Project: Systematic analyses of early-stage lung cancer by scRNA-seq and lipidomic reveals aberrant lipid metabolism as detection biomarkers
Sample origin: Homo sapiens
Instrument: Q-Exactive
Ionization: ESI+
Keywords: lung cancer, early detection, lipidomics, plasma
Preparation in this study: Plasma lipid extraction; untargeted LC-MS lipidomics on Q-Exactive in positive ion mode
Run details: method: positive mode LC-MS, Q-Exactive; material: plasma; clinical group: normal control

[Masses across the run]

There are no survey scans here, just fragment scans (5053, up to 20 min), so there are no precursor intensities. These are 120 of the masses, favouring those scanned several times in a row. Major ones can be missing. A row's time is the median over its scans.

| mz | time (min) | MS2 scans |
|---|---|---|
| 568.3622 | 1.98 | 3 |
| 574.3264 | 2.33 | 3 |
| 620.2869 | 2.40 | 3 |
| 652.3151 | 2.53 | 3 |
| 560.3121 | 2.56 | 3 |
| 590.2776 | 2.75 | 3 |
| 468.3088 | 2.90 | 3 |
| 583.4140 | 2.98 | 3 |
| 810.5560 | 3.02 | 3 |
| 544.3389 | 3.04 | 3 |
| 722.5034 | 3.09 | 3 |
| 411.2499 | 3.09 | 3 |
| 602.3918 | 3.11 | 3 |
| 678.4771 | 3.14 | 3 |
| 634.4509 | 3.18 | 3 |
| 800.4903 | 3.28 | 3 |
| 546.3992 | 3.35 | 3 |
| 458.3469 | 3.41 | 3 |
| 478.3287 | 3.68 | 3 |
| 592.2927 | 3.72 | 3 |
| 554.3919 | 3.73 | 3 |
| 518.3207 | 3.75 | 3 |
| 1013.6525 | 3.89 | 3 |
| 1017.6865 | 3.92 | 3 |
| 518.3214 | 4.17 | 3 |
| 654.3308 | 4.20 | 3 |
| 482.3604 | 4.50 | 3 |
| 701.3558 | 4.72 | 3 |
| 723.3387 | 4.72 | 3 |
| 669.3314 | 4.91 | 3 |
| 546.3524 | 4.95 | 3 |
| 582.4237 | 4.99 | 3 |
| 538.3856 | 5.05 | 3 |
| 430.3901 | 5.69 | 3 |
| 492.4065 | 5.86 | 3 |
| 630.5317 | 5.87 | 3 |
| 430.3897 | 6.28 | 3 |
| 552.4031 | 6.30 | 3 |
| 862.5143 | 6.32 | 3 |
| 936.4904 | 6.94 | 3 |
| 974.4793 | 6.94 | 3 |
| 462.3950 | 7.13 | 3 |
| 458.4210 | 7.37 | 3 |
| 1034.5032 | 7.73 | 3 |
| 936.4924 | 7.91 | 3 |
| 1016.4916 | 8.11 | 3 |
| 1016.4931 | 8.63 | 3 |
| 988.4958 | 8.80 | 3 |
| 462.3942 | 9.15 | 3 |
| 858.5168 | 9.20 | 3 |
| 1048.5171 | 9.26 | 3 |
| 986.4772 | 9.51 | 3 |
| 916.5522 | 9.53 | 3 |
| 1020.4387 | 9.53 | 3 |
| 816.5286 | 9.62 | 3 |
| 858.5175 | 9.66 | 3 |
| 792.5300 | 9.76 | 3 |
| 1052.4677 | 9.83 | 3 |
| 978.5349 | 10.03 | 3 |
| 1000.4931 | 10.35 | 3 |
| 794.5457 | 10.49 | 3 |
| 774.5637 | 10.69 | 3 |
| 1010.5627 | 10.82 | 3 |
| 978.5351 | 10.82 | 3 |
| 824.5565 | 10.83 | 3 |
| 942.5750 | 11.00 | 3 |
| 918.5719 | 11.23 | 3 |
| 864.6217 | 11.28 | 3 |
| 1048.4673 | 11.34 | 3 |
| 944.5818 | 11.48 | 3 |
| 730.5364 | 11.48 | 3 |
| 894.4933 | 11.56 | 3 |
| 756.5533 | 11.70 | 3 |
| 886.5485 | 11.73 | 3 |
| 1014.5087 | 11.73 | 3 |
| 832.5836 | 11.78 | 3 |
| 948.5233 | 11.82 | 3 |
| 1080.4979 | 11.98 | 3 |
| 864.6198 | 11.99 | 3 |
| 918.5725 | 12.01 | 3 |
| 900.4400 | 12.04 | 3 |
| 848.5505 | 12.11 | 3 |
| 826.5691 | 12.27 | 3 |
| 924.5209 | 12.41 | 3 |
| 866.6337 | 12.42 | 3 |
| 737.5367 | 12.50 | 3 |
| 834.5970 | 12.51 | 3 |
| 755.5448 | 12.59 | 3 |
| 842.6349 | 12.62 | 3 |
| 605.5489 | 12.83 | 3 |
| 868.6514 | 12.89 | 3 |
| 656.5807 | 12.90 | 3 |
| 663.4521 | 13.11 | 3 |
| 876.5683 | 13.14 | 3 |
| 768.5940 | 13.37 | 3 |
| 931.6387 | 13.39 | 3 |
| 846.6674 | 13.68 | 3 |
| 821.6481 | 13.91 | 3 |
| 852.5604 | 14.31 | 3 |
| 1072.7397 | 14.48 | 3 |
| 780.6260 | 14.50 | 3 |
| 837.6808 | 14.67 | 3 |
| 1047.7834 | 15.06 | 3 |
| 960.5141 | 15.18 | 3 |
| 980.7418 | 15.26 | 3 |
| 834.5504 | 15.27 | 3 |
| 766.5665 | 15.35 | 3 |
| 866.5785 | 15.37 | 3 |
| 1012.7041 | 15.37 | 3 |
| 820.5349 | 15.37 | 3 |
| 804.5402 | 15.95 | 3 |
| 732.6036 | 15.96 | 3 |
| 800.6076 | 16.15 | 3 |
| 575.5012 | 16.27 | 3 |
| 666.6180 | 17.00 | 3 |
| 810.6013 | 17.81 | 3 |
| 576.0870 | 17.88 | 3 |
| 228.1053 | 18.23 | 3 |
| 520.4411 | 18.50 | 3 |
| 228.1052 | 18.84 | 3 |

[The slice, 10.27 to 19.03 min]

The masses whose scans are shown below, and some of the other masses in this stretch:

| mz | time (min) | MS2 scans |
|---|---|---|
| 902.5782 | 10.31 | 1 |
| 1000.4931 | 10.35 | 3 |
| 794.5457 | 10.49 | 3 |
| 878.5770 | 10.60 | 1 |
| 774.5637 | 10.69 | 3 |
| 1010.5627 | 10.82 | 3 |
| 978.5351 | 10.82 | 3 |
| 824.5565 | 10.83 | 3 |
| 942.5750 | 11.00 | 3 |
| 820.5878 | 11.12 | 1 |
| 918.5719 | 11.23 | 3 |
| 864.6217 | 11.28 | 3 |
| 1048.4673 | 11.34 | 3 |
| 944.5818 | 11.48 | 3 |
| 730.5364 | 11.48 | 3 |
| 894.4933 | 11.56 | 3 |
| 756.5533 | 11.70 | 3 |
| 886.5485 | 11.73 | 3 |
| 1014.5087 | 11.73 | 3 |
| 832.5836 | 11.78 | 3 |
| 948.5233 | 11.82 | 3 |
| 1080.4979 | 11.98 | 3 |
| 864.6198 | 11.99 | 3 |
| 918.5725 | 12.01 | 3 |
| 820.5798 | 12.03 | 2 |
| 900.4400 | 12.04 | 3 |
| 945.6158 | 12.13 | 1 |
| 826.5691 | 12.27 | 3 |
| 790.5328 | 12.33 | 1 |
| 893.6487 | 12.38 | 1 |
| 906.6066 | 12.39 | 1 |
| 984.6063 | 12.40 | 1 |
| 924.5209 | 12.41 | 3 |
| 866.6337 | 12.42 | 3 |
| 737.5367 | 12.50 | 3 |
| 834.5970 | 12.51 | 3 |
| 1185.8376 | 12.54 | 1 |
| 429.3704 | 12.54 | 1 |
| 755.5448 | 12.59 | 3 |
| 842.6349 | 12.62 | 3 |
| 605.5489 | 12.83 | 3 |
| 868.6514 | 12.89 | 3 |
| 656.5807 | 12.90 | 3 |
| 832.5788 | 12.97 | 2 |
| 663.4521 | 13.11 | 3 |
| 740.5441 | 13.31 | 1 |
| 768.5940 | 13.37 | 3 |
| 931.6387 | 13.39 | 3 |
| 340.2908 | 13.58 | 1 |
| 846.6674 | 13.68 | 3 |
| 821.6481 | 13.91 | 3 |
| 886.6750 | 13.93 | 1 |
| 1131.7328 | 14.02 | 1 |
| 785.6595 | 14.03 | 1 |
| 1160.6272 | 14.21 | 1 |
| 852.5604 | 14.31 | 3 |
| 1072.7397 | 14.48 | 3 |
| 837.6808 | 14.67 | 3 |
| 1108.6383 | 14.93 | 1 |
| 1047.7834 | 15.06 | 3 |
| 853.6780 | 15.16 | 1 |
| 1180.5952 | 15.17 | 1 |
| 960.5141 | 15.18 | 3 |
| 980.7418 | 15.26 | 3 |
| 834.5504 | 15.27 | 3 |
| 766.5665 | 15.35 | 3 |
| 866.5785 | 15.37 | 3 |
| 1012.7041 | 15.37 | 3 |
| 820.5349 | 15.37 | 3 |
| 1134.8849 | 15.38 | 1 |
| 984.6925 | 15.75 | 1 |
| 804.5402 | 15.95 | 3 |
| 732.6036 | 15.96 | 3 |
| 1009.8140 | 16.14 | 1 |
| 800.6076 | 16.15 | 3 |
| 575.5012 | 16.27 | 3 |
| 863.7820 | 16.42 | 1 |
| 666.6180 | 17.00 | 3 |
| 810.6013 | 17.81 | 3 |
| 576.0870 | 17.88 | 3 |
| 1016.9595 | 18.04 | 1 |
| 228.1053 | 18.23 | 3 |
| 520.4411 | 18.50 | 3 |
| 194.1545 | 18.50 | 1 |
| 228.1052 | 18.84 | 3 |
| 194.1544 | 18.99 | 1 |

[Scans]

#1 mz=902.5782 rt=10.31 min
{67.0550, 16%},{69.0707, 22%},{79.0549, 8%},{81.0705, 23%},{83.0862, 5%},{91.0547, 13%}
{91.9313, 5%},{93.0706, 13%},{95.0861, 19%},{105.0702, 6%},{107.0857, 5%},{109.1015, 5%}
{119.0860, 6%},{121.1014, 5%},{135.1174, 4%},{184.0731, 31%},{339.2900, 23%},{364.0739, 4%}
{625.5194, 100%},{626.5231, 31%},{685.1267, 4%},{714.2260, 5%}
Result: Level 3: PI 38:5 | C47H81O13P | [M+NH4]+.
Annotated peaks: 67.0550 = C5H7+ | 69.0707 = C5H9+ | 79.0549 = C6H7+ | 81.0705 = C6H9+ | 83.0862 = C6H11+ | 91.0547 = C7H7+ | 93.0706 = C7H9+ | 95.0861 = C7H11+ | 105.0702 = C8H9+ | 107.0857 = C8H11+ | 109.1015 = C8H13+ | 119.0860 = C9H11+ | 121.1014 = C9H13+ | 135.1174 = C10H15+ | 339.2900 = C21H39O3+ | 364.0739 = C20H15NO4P+

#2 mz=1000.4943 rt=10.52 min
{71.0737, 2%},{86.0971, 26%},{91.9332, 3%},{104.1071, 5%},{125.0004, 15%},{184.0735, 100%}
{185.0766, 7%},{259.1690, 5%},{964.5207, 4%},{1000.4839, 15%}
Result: Low-mass fragments fit 104.1071 C5H14NO+, 86.0971 C5H12N+. No confident formula. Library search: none.

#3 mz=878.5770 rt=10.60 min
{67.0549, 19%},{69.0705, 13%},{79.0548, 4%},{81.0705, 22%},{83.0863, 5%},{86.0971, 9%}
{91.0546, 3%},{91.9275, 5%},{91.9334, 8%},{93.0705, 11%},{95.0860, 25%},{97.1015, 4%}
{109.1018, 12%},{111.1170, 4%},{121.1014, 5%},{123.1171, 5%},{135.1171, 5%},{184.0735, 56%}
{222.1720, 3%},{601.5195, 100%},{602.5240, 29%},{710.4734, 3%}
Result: PI 36:3, C45H81O13P, [M+NH4]+; phosphatidylinositol by its class-specific fragments.
Annotated peaks: 67.0549 = C5H7+ | 69.0705 = C5H9+ | 81.0705 = C6H9+ | 83.0863 = C6H11+ | 93.0705 = C7H9+ | 95.0860 = C7H11+ | 109.1018 = C8H13+ | 121.1014 = C9H13+ | 123.1171 = C9H15+ | 135.1171 = C10H15+ | 601.5195 = C39H69O4+

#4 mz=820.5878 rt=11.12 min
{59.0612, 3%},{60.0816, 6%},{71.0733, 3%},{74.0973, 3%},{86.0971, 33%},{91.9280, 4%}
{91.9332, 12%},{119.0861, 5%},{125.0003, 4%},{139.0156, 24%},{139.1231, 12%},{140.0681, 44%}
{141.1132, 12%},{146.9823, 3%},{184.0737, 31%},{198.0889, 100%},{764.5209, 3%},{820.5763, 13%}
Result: Tentative composition C47H83NO8P+.
Annotated peaks: 60.0816 = C3H10N+ | 86.0971 = C5H12N+ | 119.0861 = C9H11+ | 139.0156 = C3H8O4P+ | 198.0889 = C6H17NO4P+

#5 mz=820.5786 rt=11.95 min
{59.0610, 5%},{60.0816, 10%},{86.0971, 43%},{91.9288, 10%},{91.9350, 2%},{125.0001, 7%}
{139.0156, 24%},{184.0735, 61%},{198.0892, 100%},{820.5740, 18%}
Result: Tentative composition C47H83NO8P+.
Annotated peaks: 60.0816 = C3H10N+ | 86.0971 = C5H12N+ | 125.0001 = C2H6O4P+ | 139.0156 = C3H8O4P+ | 198.0892 = C6H17NO4P+

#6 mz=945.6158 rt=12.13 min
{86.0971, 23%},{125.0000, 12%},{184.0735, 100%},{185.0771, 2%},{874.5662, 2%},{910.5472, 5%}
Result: Tentative composition C48H90N4O10PS+. Confidence 0.50.
Annotated peaks: 86.0971 = C5H12N+ | 125.0000 = C2H6O4P+

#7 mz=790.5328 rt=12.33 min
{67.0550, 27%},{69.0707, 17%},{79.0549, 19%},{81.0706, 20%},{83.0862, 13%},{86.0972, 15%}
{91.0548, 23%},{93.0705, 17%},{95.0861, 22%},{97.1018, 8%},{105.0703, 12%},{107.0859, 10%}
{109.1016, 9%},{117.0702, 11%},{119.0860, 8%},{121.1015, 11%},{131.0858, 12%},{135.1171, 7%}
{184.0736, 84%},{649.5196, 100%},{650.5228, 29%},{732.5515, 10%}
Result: Tentative composition C45H77NO8P+. Confidence 0.88. Likely class: Glycerophospholipids.
Annotated peaks: 67.0550 = C5H7+ | 69.0707 = C5H9+ | 79.0549 = C6H7+ | 81.0706 = C6H9+ | 83.0862 = C6H11+ | 86.0972 = C5H12N+ | 91.0548 = C7H7+ | 93.0705 = C7H9+ | 95.0861 = C7H11+ | 97.1018 = C7H13+ | 105.0703 = C8H9+ | 107.0859 = C8H11+ | 109.1016 = C8H13+ | 117.0702 = C9H9+ | 119.0860 = C9H11+ | 121.1015 = C9H13+ | 131.0858 = C10H11+ | 135.1171 = C10H15+

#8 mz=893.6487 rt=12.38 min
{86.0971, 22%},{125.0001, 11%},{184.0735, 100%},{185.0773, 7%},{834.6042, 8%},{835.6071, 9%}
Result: Tentative composition C51H91NO9P+.

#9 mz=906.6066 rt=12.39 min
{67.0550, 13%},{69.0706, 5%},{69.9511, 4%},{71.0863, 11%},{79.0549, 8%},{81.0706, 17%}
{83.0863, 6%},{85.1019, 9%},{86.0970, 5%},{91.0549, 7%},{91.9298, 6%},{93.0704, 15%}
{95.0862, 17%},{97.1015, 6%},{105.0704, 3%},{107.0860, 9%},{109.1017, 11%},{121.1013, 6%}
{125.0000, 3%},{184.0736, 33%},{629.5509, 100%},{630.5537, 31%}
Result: PI 38:3, C47H85O13P, [M+NH4]+; phosphatidylinositol by its class-specific fragments.
Annotated peaks: 67.0550 = C5H7+ | 69.0706 = C5H9+ | 71.0863 = C5H11+ | 79.0549 = C6H7+ | 81.0706 = C6H9+ | 83.0863 = C6H11+ | 85.1019 = C6H13+ | 91.0549 = C7H7+ | 93.0704 = C7H9+ | 95.0862 = C7H11+ | 97.1015 = C7H13+ | 107.0860 = C8H11+ | 109.1017 = C8H13+ | 121.1013 = C9H13+ | 629.5509 = C41H73O4+

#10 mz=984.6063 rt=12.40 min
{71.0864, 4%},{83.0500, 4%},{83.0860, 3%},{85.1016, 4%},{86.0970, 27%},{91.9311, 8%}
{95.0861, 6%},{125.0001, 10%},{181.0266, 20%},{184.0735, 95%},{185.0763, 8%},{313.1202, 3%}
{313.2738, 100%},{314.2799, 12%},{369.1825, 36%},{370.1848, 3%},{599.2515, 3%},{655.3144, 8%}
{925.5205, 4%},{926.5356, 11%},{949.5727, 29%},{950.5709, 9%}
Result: Losses from the precursor: H2O + NH3 to 949.5727. Low-mass fragments fit 95.0861 C7H11+, 86.0970 C5H12N+. No confident formula. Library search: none.

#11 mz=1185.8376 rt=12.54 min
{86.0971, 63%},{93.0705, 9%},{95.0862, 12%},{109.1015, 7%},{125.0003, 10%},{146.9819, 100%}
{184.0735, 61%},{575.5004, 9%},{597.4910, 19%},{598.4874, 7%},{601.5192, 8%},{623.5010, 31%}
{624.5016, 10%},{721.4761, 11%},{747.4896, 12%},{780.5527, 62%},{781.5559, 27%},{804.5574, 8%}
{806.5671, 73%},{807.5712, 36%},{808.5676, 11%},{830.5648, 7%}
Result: Low-mass fragments fit 109.1015 C8H13+, 95.0862 C7H11+, 93.0705 C7H9+, 86.0971 C5H12N+. No confident formula. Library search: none.

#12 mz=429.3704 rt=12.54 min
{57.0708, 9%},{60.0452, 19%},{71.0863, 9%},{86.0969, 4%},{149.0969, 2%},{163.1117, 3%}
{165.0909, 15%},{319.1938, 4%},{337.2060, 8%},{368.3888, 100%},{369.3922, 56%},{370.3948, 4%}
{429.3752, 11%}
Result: Tentative composition C29H49O2+. A better scan would help confirm this. Some main peaks are unassigned, so the spectrum may be mixed.

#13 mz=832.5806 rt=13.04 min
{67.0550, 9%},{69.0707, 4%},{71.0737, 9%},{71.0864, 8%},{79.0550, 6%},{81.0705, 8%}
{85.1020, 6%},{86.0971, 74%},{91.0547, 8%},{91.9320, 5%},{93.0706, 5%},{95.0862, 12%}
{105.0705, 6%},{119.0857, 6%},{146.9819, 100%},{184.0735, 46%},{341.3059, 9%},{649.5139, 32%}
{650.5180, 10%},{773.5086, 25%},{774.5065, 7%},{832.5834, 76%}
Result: Likely formula C46H84NO8P ([M+Na]+, ion C46H84NNaO8P+). Confidence 0.85. Likely class: Glycerophospholipids.
Annotated peaks: 67.0550 = C5H7+ | 69.0707 = C5H9+ | 71.0864 = C5H11+ | 79.0550 = C6H7+ | 81.0705 = C6H9+ | 85.1020 = C6H13+ | 86.0971 = C5H12N+ | 91.0547 = C7H7+ | 93.0706 = C7H9+ | 95.0862 = C7H11+ | 105.0705 = C8H9+ | 119.0857 = C9H11+ | 146.9819 = C2H5NaO4P+ | 341.3059 = C21H41O3+ | 773.5086 = C43H75NaO8P+ loss of C3H9N | 774.5065 = C42H74NNaO8P+ loss of C4H10 | 832.5834 = C46H84NNaO8P+ (precursor)

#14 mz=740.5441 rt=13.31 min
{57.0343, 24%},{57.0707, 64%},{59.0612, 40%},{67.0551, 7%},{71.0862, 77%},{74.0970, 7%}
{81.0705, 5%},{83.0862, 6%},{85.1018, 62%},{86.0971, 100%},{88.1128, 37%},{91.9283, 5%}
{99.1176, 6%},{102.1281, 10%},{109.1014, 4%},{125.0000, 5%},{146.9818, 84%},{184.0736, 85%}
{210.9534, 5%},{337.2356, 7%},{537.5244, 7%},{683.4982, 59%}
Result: Low-mass fragments fit 102.1281 C6H16N+, 99.1176 C7H15+, 88.1128 C5H14N+, 86.0971 C5H12N+, 85.1018 C6H13+, 83.0862 C6H11+, 74.0970 C4H12N+, 71.0862 C5H11+, 67.0551 C5H7+, 59.0612 C2H7N2+, 57.0707 C4H9+, 57.0343 C3H5O+. No confident formula. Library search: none.

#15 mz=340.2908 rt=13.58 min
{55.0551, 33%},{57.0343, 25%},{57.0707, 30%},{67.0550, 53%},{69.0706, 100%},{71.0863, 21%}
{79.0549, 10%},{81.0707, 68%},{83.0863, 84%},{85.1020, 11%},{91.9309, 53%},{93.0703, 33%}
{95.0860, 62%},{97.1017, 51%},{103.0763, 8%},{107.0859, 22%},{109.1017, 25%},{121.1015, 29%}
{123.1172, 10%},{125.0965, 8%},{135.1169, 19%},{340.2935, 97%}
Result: Low-mass fragments fit 123.1172 C9H15+, 121.1015 C9H13+, 109.1017 C8H13+, 107.0859 C8H11+, 97.1017 C7H13+, 95.0860 C7H11+, 93.0703 C7H9+, 85.1020 C6H13+, 83.0863 C6H11+, 81.0707 C6H9+, 79.0549 C6H7+, 71.0863 C5H11+, 69.0706 C5H9+, 67.0550 C5H7+, 57.0707 C4H9+, 57.0343 C3H5O+, 55.0551 C4H7+. No confident formula. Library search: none.

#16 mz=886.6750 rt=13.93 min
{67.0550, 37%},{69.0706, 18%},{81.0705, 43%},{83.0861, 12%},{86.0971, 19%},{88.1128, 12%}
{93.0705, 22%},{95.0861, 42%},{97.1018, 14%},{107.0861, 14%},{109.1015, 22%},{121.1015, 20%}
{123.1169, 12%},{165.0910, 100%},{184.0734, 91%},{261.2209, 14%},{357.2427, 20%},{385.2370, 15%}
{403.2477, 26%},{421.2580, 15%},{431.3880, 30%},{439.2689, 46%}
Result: Low-mass fragments fit 121.1015 C9H13+, 109.1015 C8H13+, 107.0861 C8H11+, 97.1018 C7H13+, 95.0861 C7H11+, 93.0705 C7H9+, 88.1128 C5H14N+, 86.0971 C5H12N+, 83.0861 C6H11+, 81.0705 C6H9+, 69.0706 C5H9+, 67.0550 C5H7+. No confident formula. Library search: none.

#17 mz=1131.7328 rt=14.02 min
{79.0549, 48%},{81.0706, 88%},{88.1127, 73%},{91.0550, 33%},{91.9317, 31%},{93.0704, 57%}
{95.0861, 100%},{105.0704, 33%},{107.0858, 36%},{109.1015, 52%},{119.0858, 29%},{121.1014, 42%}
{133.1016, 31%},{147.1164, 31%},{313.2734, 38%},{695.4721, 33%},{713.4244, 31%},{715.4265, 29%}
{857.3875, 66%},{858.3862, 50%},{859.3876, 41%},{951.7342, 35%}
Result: Low-mass fragments fit 133.1016 C10H13+, 121.1014 C9H13+, 119.0858 C9H11+, 109.1015 C8H13+, 107.0858 C8H11+, 105.0704 C8H9+, 95.0861 C7H11+, 93.0704 C7H9+, 91.0550 C7H7+, 88.1127 C5H14N+, 81.0706 C6H9+, 79.0549 C6H7+. Possible markers: 91.0550 (benzyl or tropylium). No confident formula. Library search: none.

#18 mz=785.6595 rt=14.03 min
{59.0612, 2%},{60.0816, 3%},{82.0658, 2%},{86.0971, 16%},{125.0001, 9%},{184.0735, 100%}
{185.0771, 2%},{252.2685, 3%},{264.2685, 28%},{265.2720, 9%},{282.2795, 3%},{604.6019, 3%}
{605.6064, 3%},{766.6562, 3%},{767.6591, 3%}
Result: Low-mass fragments fit 86.0971 C5H12N+. No confident formula. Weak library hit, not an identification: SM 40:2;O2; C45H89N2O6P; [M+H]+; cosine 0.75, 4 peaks.

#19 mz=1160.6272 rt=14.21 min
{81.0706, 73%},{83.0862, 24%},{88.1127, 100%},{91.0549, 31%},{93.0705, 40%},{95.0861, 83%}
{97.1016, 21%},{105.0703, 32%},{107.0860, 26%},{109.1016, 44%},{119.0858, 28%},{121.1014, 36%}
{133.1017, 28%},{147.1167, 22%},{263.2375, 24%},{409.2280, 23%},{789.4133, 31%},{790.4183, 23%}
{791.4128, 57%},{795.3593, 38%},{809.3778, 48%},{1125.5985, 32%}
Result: Losses from the precursor: H2O + NH3 to 1125.5985. Low-mass fragments fit 133.1017 C10H13+, 121.1014 C9H13+, 119.0858 C9H11+, 109.1016 C8H13+, 107.0860 C8H11+, 105.0703 C8H9+, 97.1016 C7H13+, 95.0861 C7H11+, 93.0705 C7H9+, 91.0549 C7H7+, 88.1127 C5H14N+, 83.0862 C6H11+, 81.0706 C6H9+. Possible markers: 91.0549 (benzyl or tropylium). No confident formula. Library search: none.

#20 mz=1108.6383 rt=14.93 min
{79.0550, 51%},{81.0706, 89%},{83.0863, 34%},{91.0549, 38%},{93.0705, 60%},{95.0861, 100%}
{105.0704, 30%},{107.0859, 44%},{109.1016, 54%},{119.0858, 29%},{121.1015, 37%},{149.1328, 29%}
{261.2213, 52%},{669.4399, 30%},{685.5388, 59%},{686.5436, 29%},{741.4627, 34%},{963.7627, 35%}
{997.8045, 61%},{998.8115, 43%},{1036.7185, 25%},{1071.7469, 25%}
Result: Low-mass fragments fit 149.1328 C11H17+, 121.1015 C9H13+, 119.0858 C9H11+, 109.1016 C8H13+, 107.0859 C8H11+, 105.0704 C8H9+, 95.0861 C7H11+, 93.0705 C7H9+, 91.0549 C7H7+, 83.0863 C6H11+, 81.0706 C6H9+, 79.0550 C6H7+. Possible markers: 91.0549 (benzyl or tropylium). No confident formula. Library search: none.

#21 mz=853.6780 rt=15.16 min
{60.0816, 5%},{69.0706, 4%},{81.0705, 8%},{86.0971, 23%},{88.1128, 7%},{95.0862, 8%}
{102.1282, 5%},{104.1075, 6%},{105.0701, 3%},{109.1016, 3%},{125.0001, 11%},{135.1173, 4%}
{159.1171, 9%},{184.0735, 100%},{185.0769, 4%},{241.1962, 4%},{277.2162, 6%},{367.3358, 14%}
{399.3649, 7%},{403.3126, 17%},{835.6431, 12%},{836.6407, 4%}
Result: Low-mass fragments fit 159.1171 C12H15+, 104.1075 C5H14NO+, 95.0862 C7H11+, 88.1128 C5H14N+, 86.0971 C5H12N+, 81.0705 C6H9+, 60.0816 C3H10N+. No confident formula. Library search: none.

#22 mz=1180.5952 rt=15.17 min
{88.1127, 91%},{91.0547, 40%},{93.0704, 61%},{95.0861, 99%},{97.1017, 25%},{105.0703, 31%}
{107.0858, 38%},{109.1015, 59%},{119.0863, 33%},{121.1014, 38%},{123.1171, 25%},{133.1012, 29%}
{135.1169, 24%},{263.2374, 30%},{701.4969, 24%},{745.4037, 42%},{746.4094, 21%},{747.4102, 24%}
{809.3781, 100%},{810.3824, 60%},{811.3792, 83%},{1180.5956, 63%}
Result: Low-mass fragments fit 123.1171 C9H15+, 121.1014 C9H13+, 119.0863 C9H11+, 109.1015 C8H13+, 107.0858 C8H11+, 105.0703 C8H9+, 97.1017 C7H13+, 95.0861 C7H11+, 93.0704 C7H9+, 91.0547 C7H7+, 88.1127 C5H14N+. Possible markers: 91.0547 (benzyl or tropylium). No confident formula. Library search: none.

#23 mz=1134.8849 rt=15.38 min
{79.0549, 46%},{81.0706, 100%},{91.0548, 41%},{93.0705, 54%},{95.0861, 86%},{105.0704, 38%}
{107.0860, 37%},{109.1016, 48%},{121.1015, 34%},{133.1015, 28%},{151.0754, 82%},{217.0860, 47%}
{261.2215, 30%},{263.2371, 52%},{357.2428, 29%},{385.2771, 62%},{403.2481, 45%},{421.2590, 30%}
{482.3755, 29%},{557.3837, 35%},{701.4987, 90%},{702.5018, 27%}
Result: Low-mass fragments fit 133.1015 C10H13+, 121.1015 C9H13+, 109.1016 C8H13+, 107.0860 C8H11+, 105.0704 C8H9+, 95.0861 C7H11+, 93.0705 C7H9+, 91.0548 C7H7+, 81.0706 C6H9+, 79.0549 C6H7+. Possible markers: 91.0548 (benzyl or tropylium). No confident formula. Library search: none.

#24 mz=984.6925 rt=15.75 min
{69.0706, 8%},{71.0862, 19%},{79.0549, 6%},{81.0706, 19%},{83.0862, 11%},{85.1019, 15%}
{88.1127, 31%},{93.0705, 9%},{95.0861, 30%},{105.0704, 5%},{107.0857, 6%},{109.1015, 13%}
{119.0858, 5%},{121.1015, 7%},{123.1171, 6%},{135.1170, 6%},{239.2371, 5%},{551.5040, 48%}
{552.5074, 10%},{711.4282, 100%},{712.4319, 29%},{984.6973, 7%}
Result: Low-mass fragments fit 135.1170 C10H15+, 123.1171 C9H15+, 121.1015 C9H13+, 109.1015 C8H13+, 107.0857 C8H11+, 95.0861 C7H11+, 93.0705 C7H9+, 88.1127 C5H14N+, 85.1019 C6H13+, 83.0862 C6H11+, 81.0706 C6H9+, 79.0549 C6H7+, 71.0862 C5H11+, 69.0706 C5H9+. No confident formula. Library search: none.

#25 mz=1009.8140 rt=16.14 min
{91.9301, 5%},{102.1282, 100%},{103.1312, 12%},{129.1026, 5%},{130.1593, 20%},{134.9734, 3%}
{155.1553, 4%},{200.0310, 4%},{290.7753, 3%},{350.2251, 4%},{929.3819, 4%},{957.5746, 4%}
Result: Low-mass fragments fit 130.1593 C8H20N+, 102.1282 C6H16N+. No confident formula. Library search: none.

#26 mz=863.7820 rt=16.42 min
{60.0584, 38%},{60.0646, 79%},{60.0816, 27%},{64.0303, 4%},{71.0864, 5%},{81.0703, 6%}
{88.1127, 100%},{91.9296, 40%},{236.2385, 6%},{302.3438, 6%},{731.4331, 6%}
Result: Tentative composition C53H103N2O6+. This ion alone may not settle the call. Confidence 0.56.
Annotated peaks: 60.0816 = C3H10N+ | 71.0864 = C5H11+ | 81.0703 = C6H9+ | 88.1127 = C5H14N+ | 236.2385 = C16H30N+

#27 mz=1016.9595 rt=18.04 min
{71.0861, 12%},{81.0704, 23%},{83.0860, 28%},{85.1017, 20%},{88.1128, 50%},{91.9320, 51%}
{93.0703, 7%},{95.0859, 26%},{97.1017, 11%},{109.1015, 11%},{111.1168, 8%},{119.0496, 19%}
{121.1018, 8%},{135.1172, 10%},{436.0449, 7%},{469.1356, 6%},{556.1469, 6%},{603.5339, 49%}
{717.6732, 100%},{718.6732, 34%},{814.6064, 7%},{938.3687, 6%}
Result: Tentative composition C65H126NO6+. Confidence 0.77. Likely class: Glycerolipids.
Annotated peaks: 71.0861 = C5H11+ | 81.0704 = C6H9+ | 83.0860 = C6H11+ | 85.1017 = C6H13+ | 93.0703 = C7H9+ | 95.0859 = C7H11+ | 97.1017 = C7H13+ | 109.1015 = C8H13+ | 111.1168 = C8H15+ | 119.0496 = C8H7O+ | 121.1018 = C9H13+ | 135.1172 = C10H15+ | 603.5339 = C39H71O4+ | 717.6732 = C47H89O4+ | 718.6732 = C46H88NO4+

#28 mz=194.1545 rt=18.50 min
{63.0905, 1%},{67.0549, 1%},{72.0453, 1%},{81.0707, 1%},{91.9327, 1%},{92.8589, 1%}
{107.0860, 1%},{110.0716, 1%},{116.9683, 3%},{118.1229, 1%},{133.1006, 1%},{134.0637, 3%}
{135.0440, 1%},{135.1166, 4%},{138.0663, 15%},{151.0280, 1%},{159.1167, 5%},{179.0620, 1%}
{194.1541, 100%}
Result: Low-mass fragments fit 107.0860 C8H11+, 81.0707 C6H9+, 72.0453 C3H6NO+, 67.0549 C5H7+. No confident formula. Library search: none.

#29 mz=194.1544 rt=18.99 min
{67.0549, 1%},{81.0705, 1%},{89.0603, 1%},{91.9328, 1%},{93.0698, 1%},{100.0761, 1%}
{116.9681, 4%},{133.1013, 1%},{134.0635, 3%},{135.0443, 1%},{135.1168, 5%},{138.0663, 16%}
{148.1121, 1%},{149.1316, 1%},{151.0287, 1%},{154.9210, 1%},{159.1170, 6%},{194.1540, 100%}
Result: Losses from the precursor: H2O + NH3 to 159.1170. Low-mass fragments fit 133.1013 C10H13+, 81.0705 C6H9+, 67.0549 C5H7+. No confident formula. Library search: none.

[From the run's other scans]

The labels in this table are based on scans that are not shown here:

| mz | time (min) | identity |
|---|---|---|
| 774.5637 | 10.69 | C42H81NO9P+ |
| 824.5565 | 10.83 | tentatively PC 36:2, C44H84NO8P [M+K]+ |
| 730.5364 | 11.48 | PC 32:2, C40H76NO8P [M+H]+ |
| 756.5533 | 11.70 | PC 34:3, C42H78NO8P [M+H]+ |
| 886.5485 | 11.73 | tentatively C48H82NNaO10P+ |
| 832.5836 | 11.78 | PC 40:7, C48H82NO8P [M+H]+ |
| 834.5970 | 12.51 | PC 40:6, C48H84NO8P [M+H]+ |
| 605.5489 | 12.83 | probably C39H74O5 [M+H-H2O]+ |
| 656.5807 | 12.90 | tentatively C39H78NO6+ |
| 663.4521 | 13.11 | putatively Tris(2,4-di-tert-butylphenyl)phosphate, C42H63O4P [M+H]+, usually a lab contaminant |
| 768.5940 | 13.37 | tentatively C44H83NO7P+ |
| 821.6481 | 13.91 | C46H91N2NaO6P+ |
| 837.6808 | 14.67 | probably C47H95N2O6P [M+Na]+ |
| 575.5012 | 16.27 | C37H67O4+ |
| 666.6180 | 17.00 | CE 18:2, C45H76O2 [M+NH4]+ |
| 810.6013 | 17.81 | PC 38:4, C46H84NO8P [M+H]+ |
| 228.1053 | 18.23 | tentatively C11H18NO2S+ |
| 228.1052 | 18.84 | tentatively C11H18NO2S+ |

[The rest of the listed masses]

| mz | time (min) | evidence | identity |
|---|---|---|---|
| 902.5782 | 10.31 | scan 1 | PI 38:5, C47H81O13P [M+NH4]+ |
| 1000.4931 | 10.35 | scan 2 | not assigned |
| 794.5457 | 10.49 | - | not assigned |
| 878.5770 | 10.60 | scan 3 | PI 36:3, C45H81O13P [M+NH4]+ |
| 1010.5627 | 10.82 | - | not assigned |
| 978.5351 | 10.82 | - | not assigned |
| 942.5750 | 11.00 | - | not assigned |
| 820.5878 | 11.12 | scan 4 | tentatively C47H83NO8P+ |
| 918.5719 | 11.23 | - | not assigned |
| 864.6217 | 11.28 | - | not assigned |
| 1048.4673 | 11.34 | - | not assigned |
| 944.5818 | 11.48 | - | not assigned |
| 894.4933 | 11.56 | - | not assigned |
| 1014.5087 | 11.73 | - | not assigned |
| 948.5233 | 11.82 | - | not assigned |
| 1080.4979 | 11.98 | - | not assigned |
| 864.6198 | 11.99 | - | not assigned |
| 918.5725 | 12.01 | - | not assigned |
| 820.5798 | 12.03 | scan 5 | tentatively C47H83NO8P+ |
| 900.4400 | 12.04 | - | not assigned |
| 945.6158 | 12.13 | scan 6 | tentatively C48H90N4O10PS+ |
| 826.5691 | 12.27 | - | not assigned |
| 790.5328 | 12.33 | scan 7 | tentatively C45H77NO8P+ |
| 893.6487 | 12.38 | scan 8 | perhaps an isotope peak of C51H91NO9P+ |
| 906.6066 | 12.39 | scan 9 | PI 38:3, C47H85O13P [M+NH4]+ |
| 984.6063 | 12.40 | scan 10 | not assigned |
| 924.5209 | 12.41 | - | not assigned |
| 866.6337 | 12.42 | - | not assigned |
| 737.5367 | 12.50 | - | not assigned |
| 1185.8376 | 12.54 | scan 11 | not assigned |
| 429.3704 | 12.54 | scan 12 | tentatively C29H49O2+ (the spectrum may be mixed) |
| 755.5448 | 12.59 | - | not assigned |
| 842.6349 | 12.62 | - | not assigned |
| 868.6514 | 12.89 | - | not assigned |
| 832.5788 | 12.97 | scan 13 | probably C46H84NO8P [M+Na]+ |
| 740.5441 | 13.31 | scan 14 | not assigned |
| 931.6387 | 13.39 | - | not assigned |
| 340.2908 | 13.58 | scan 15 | not assigned |
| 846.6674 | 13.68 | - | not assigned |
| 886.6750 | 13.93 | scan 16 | not assigned |
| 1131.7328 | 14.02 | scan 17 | not assigned |
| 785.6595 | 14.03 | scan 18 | not assigned |
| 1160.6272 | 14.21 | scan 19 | not assigned |
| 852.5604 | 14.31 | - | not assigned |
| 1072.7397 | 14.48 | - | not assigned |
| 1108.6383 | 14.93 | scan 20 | not assigned |
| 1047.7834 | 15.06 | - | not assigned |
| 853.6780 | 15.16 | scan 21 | not assigned |
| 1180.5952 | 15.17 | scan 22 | not assigned |
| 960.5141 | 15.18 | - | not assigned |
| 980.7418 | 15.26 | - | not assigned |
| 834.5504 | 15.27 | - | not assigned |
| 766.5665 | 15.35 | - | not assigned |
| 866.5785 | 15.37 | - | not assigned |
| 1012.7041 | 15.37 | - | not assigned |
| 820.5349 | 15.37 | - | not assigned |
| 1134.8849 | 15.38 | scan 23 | not assigned |
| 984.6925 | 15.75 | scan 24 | not assigned |
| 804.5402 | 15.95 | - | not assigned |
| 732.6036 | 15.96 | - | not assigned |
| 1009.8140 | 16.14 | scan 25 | not assigned |
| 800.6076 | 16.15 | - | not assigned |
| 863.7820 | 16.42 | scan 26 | tentatively C53H103N2O6+ |
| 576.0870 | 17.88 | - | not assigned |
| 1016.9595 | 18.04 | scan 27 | tentatively C65H126NO6+ |
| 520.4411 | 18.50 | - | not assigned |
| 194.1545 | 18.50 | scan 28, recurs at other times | not assigned (perhaps background, or a peak's tail) |
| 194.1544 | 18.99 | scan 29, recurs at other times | not assigned (perhaps background, or a peak's tail) |